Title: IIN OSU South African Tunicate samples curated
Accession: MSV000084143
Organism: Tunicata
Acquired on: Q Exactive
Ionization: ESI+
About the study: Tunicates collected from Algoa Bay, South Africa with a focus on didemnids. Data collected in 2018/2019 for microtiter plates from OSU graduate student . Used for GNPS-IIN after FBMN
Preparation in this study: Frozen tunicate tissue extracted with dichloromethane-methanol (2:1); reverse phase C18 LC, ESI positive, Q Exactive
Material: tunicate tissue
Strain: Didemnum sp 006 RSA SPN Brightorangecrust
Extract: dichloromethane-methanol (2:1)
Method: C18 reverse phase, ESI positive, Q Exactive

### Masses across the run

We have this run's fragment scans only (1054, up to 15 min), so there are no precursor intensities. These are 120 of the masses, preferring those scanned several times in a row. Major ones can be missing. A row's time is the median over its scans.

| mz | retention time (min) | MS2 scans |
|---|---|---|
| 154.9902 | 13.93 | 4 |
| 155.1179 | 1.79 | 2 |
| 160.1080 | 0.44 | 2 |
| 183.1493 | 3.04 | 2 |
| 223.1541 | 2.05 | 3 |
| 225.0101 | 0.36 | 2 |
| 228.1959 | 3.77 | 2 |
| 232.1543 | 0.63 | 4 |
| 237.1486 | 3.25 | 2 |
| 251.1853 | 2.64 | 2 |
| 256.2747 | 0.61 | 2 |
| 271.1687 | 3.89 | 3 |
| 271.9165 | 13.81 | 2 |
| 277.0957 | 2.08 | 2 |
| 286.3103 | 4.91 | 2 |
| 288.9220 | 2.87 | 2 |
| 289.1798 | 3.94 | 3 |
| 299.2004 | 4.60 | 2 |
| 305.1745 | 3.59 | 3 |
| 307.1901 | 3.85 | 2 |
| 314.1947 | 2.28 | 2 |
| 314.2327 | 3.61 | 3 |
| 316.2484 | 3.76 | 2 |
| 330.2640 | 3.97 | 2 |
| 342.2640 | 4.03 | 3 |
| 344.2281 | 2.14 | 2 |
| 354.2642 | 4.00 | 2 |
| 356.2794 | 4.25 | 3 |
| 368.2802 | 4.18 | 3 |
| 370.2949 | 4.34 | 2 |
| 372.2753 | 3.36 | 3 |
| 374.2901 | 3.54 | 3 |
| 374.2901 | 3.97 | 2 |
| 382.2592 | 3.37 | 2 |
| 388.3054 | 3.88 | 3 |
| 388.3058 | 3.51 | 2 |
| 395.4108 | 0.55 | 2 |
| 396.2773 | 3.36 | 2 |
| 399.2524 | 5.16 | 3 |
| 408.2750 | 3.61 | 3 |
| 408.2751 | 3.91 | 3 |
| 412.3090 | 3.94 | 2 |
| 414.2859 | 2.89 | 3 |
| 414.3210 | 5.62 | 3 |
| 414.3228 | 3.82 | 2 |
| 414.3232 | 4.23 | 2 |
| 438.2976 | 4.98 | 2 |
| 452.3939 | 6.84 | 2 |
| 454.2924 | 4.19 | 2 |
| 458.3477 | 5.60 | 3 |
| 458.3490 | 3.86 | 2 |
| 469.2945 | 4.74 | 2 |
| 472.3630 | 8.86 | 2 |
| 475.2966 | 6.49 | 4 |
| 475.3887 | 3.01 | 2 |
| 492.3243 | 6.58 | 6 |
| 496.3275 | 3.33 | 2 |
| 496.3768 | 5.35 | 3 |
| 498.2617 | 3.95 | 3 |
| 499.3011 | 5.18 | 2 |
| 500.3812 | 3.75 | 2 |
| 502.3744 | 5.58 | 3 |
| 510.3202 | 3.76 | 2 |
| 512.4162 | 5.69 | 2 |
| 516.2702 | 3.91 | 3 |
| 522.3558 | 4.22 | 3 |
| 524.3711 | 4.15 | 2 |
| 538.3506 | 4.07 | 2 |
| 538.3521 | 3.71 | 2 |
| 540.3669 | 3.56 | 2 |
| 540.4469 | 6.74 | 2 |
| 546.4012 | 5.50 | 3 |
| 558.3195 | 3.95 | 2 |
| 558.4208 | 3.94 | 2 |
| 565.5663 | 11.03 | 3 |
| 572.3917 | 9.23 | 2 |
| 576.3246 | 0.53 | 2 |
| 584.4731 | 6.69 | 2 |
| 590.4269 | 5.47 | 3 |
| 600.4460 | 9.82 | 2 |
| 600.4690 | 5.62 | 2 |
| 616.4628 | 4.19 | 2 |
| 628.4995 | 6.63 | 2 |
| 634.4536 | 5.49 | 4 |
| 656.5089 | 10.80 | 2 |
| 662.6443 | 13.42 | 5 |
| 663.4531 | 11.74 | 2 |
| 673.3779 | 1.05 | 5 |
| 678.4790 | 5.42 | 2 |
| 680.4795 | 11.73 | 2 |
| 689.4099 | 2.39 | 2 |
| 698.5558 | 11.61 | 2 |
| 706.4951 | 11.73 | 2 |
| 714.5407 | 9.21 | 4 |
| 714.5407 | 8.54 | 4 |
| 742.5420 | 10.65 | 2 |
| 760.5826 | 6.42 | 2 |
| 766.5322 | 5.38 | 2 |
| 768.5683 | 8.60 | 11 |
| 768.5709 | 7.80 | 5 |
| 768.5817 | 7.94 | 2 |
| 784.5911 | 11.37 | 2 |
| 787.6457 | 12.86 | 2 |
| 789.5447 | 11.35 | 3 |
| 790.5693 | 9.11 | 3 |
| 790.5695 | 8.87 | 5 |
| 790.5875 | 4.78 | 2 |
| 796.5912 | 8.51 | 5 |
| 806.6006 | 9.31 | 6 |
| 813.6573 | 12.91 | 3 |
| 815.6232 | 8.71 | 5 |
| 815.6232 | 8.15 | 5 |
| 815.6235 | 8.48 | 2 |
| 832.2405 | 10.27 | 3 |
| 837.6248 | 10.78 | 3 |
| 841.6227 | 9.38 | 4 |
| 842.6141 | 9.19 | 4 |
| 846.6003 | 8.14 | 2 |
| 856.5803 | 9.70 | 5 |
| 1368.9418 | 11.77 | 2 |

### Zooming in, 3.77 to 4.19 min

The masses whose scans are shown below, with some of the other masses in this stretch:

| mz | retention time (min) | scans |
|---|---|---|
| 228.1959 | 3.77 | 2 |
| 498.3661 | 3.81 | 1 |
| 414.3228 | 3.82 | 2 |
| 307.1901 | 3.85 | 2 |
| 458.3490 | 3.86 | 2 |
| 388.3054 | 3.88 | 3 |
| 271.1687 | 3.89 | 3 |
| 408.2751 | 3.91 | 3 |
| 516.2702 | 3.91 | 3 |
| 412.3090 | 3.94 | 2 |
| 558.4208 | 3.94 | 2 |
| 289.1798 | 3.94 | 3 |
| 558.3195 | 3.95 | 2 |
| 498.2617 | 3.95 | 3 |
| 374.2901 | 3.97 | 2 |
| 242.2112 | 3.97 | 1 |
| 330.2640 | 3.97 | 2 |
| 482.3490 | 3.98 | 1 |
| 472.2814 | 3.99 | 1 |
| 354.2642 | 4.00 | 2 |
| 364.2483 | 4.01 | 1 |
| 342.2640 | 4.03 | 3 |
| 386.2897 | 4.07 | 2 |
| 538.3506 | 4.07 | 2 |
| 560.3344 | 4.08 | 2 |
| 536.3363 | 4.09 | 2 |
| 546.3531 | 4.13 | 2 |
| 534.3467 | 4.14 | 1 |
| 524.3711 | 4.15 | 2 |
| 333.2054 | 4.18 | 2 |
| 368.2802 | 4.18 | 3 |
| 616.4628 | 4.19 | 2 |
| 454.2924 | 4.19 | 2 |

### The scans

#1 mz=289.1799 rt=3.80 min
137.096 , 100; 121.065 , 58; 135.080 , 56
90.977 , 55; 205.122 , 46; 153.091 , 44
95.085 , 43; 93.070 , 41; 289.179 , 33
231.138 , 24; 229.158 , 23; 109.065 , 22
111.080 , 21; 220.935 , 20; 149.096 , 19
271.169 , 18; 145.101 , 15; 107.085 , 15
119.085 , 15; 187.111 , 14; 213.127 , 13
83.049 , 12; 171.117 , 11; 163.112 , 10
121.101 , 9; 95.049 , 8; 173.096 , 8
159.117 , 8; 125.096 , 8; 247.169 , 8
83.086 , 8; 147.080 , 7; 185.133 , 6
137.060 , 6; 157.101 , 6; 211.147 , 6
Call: Ion formula C18H25O3+; adduct and structure open.
Peaks: 289.179 C18H25O3+ precursor | 271.169 C18H23O2+ (H2O lost) | 247.169 C16H23O2+ (C2H2O lost) | 231.138 C15H19O2+ (C3H6O lost) | 229.158 C16H21O+ (C2H4O2 lost) | 213.127 C15H17O+ (C3H8O2 lost) | 211.147 C16H19+ (C2H6O3 lost) | 205.122 C13H17O2+ (C5H8O lost) | 187.111 C13H15O+ | 185.133 C14H17+ | 173.096 C12H13O+ | 171.117 C13H15+ | 163.112 C11H15O+ | 159.117 C12H15+ | 157.101 C12H13+ | 153.091 C9H13O2+ | 149.096 C10H13O+ | 147.080 C10H11O+ | 145.101 C11H13+ | 137.096 C9H13O+ | 137.060 C8H9O2+ | 135.080 C9H11O+ | 125.096 C8H13O+ | 121.101 C9H13+ | 121.065 C8H9O+ | 119.085 C9H11+ | 111.080 C7H11O+ | 109.065 C7H9O+ | 107.085 C8H11+ | 95.085 C7H11+ | 95.049 C6H7O+ | 93.070 C7H9+ | 83.086 C6H11+ | 83.049 C5H7O+

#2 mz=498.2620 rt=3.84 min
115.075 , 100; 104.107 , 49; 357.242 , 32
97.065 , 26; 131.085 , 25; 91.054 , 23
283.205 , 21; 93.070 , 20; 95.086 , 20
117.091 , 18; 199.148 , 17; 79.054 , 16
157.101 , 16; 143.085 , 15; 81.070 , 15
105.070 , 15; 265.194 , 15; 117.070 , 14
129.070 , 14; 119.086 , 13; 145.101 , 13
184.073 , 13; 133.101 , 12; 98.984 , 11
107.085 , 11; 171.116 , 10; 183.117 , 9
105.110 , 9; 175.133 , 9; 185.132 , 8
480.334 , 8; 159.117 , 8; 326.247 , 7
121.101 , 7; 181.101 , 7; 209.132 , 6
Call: Best ion formula, uncertain: C25H41NO7P+. This ion alone may not settle the call.
Peaks: 357.242 C23H33O3+ | 283.205 C20H27O+ | 265.194 C20H25+ | 209.132 C16H17+ | 199.148 C15H19+ | 185.132 C14H17+ | 184.073 C5H15NO4P+ | 183.117 C14H15+ | 181.101 C14H13+ | 175.133 C9H19O3+ | 171.116 C13H15+ | 159.117 C12H15+ | 157.101 C12H13+ | 145.101 C11H13+ | 143.085 C11H11+ | 133.101 C10H13+ | 131.085 C10H11+ | 129.070 C10H9+ | 121.101 C9H13+ | 119.086 C9H11+ | 117.091 C6H13O2+ | 117.070 C9H9+ | 115.075 C6H11O2+ | 107.085 C8H11+ | 105.070 C8H9+ | 104.107 C5H14NO+ | 98.984 H4O4P+ | 97.065 C6H9O+ | 95.086 C7H11+ | 93.070 C7H9+ | 91.054 C7H7+ | 81.070 C6H9+ | 79.054 C6H7+

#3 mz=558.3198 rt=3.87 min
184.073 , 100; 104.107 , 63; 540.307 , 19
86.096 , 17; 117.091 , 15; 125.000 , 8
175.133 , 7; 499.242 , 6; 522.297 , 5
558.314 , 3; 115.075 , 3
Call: A weak lead: LPC 20:5;O, C28H48NO8P, [M+H]+.
Peaks: 558.314 C28H49NO8P+ precursor | 540.307 C28H47NO7P+ (H2O lost) | 522.297 C28H45NO6P+ (2 H2O lost) | 184.073 C5H15NO4P+ | 175.133 C9H19O3+ | 125.000 C2H6O4P+ | 117.091 C6H13O2+ | 104.107 C5H14NO+ | 86.096 C5H12N+

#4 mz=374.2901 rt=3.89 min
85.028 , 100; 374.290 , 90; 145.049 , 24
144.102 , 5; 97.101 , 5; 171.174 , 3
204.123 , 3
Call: CAR 13:0;O, C20H39NO5, [M+H]+; acylcarnitine by its class-specific fragments.
Peaks: 374.290 C20H40NO5+ precursor | 145.049 C6H9O4+ | 144.102 C7H14NO2+ | 97.101 C7H13+ | 85.028 C4H5O2+

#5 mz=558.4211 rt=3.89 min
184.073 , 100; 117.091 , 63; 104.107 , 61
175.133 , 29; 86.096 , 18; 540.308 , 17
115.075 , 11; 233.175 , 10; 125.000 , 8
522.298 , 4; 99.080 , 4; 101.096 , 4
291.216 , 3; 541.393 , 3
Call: By mass alone: 115.075 C6H11O2+, 104.107 C5H14NO+, 86.096 C5H12N+.

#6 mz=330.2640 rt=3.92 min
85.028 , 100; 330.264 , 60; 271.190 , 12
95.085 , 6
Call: Lipid: CAR 11:0 (C18H35NO4, [M+H]+).
Peaks: 330.264 C18H36NO4+ precursor | 271.190 C15H27O4+ (C3H9N lost) | 95.085 C7H11+ | 85.028 C4H5O2+

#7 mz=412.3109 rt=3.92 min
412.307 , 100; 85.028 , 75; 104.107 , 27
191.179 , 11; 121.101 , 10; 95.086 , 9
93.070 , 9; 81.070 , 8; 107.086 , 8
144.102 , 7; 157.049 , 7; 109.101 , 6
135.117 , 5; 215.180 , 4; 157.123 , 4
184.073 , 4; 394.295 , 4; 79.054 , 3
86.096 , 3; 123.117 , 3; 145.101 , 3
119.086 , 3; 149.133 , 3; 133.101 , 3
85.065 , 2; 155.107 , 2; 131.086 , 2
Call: By mass alone: 157.123 C9H17O2+, 135.117 C10H15+, 121.101 C9H13+, 109.101 C8H13+, 107.086 C8H11+, 104.107 C5H14NO+, 95.086 C7H11+, 93.070 C7H9+, 85.028 C4H5O2+, 81.070 C6H9+.

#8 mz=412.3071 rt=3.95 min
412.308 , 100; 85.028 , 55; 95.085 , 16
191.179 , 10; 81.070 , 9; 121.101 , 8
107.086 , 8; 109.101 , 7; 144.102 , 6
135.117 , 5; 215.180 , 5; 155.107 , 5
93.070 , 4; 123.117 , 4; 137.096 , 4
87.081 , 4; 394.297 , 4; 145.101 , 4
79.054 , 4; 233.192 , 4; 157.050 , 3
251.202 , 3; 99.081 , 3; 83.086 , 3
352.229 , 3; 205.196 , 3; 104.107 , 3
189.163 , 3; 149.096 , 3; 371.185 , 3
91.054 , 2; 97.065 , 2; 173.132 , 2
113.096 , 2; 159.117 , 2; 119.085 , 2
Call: Level 3: CAR 16:2;O | C23H41NO5 | [M+H]+.
Peaks: 412.308 C23H42NO5+ precursor | 394.297 C23H40NO4+ (H2O lost) | 215.180 C16H23+ | 205.196 C15H25+ | 191.179 C14H23+ | 189.163 C14H21+ | 173.132 C13H17+ | 157.050 C7H9O4+ | 155.107 C9H15O2+ | 149.096 C10H13O+ | 145.101 C11H13+ | 144.102 C7H14NO2+ | 137.096 C9H13O+ | 135.117 C10H15+ | 123.117 C9H15+ | 121.101 C9H13+ | 109.101 C8H13+ | 107.086 C8H11+ | 104.107 C5H14NO+ | 99.081 C6H11O+ | 97.065 C6H9O+ | 95.085 C7H11+ | 93.070 C7H9+ | 91.054 C7H7+ | 87.081 C5H11O+ | 85.028 C4H5O2+ | 83.086 C6H11+ | 81.070 C6H9+ | 79.054 C6H7+

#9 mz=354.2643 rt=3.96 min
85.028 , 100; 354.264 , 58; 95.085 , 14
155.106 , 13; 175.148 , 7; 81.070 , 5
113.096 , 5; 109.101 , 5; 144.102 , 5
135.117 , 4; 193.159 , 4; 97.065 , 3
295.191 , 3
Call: CAR 13:2, C20H35NO4, [M+H]+; acylcarnitine by its class-specific fragments. Double-bond position and branching are not determined.
Peaks: 354.264 C20H36NO4+ precursor | 175.148 C13H19+ | 155.106 C9H15O2+ | 144.102 C7H14NO2+ | 113.096 C7H13O+ | 109.101 C8H13+ | 95.085 C7H11+ | 85.028 C4H5O2+ | 81.070 C6H9+

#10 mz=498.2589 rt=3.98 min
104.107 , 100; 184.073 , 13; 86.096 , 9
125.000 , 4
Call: By mass alone: 104.107 C5H14NO+, 86.096 C5H12N+. Tentative formulas, best first: C25H41NO7P+, score 0.19.

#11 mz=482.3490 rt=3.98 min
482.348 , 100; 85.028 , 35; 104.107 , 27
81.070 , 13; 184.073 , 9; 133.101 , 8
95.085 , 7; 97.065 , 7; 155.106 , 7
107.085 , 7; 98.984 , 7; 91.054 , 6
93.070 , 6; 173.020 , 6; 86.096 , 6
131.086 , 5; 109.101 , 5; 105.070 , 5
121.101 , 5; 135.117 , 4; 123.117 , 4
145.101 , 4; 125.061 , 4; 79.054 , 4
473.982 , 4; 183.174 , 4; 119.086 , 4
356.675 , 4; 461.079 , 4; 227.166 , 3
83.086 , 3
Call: Tentative formulas, best first: C27H48NO6+, score 0.52. Assuming C27H48NO6+: assigned ions: 183.174 C12H23O+, 155.106 C9H15O2+, 145.101 C11H13+, 135.117 C10H15+, 133.101 C10H13+, 131.086 C10H11+, 123.117 C9H15+, 121.101 C9H13+, 119.086 C9H11+, 109.101 C8H13+, 107.085 C8H11+, 105.070 C8H9+, 104.107 C5H14NO+, 97.065 C6H9O+, 95.085 C7H11+, 93.070 C7H9+, 91.054 C7H7+, 86.096 C5H12N+, 85.028 C4H5O2+, 83.086 C6H11+, 81.070 C6H9+, 79.054 C6H7+.

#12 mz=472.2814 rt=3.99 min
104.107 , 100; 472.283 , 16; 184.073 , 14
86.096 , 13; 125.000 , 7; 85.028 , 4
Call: Tentative formulas, best first: C24H43NO6P+, score 0.60. Top candidate: [M+H]+ of C24H42NO6P. Assuming C24H43NO6P+: fragments: 184.073 C5H15NO4P+, 125.000 C2H6O4P+, 104.107 C5H14NO+, 86.096 C5H12N+, 85.028 C4H5O2+.

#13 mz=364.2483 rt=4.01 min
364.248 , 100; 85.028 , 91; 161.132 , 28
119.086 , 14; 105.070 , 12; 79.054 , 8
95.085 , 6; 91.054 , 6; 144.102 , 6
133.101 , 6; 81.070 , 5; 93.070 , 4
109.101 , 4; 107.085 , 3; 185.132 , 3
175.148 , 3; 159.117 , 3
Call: Level 3: CAR 14:4 | C21H33NO4 | [M+H]+. The chain is known only by its carbons and double bonds.
Peaks: 364.248 C21H34NO4+ precursor | 161.132 C12H17+ | 144.102 C7H14NO2+ | 133.101 C10H13+ | 119.086 C9H11+ | 109.101 C8H13+ | 105.070 C8H9+ | 95.085 C7H11+ | 93.070 C7H9+ | 91.054 C7H7+ | 85.028 C4H5O2+ | 81.070 C6H9+ | 79.054 C6H7+

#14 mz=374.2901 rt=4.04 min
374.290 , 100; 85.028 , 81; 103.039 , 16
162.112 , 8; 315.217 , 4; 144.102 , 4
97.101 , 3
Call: CAR 13:0;O, C20H39NO5, [M+H]+; acylcarnitine by its class-specific fragments.
Peaks: 374.290 C20H40NO5+ precursor | 315.217 C17H31O5+ (C3H9N lost) | 162.112 C7H16NO3+ | 144.102 C7H14NO2+ | 103.039 C4H7O3+ | 97.101 C7H13+ | 85.028 C4H5O2+

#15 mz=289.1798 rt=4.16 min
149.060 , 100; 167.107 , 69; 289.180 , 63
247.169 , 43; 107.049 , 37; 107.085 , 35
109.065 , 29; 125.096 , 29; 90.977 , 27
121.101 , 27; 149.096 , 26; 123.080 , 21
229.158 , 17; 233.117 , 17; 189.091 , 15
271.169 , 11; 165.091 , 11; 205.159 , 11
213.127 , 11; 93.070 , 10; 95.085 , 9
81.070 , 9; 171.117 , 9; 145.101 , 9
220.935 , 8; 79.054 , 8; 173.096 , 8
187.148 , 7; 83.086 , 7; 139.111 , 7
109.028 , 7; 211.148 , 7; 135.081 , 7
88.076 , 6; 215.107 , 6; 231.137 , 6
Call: Ion formula C18H25O3+; adduct and structure open.
Peaks: 289.180 C18H25O3+ precursor | 271.169 C18H23O2+ (H2O lost) | 247.169 C16H23O2+ (C2H2O lost) | 233.117 C14H17O3+ (C4H8 lost) | 231.137 C15H19O2+ (C3H6O lost) | 229.158 C16H21O+ (C2H4O2 lost) | 215.107 C14H15O2+ (C4H10O lost) | 213.127 C15H17O+ (C3H8O2 lost) | 211.148 C16H19+ (C2H6O3 lost) | 205.159 C14H21O+ (C4H4O2 lost) | 189.091 C12H13O2+ | 187.148 C14H19+ | 173.096 C12H13O+ | 171.117 C13H15+ | 167.107 C10H15O2+ | 165.091 C10H13O2+ | 149.096 C10H13O+ | 149.060 C9H9O2+ | 145.101 C11H13+ | 139.111 C9H15O+ | 135.081 C9H11O+ | 125.096 C8H13O+ | 123.080 C8H11O+ | 121.101 C9H13+ | 109.065 C7H9O+ | 109.028 C6H5O2+ | 107.085 C8H11+ | 107.049 C7H7O+ | 95.085 C7H11+ | 93.070 C7H9+ | 83.086 C6H11+ | 81.070 C6H9+ | 79.054 C6H7+

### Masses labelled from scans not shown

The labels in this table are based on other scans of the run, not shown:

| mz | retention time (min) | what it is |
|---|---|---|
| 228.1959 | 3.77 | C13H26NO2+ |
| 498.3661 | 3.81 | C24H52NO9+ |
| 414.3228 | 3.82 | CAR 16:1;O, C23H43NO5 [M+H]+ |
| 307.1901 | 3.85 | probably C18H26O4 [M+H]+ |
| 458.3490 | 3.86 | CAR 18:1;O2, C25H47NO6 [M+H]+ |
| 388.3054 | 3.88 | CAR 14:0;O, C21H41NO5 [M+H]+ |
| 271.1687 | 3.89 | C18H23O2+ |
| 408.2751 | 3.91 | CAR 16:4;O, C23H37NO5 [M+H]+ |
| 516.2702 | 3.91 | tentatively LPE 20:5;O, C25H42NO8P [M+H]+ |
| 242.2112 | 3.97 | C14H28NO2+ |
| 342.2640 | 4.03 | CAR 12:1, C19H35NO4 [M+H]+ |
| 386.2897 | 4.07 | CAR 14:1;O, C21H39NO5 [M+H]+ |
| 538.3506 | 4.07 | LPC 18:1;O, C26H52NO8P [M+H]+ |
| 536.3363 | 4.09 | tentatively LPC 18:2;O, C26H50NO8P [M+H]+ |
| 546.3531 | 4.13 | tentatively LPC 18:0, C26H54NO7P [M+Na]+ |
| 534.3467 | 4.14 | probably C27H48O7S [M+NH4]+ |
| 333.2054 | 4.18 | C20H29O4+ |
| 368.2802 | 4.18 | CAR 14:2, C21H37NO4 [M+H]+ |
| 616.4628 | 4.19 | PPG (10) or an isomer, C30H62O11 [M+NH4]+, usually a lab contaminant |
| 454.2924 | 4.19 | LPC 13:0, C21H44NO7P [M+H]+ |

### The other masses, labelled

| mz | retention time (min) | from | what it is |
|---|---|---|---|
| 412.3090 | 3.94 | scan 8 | CAR 16:2;O, C23H41NO5 [M+H]+ |
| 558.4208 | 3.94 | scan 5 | unknown |
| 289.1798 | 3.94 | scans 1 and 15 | C18H25O3+ |
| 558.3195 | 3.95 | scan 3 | tentatively LPC 20:5;O, C28H48NO8P [M+H]+ |
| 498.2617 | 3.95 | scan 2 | tentatively C25H41NO7P+ |
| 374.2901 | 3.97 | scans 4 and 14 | CAR 13:0;O, C20H39NO5 [M+H]+ |
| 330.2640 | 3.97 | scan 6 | CAR 11:0, C18H35NO4 [M+H]+ |
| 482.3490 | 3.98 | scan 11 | unknown |
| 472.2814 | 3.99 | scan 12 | unknown |
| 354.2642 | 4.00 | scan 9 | CAR 13:2, C20H35NO4 [M+H]+ |
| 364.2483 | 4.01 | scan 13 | CAR 14:4, C21H33NO4 [M+H]+ |
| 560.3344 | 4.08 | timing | probably [M+Na]+ of the molecule that gives 538.3506 (LPC 18:1;O) |
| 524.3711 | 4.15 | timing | probably [M+H]+ of the molecule that gives 546.3531 (tentatively LPC 18:0) |

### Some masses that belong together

- At 4.07 min, 2 masses probably come from one molecule, LPC 18:1;O (C26H52NO8P): 538.3506 [M+H]+ and 560.3344 [M+Na]+.
- At 4.13 min, 2 masses probably come from one molecule, tentatively LPC 18:0 (C26H54NO7P): 546.3531 [M+Na]+ and 524.3711 [M+H]+.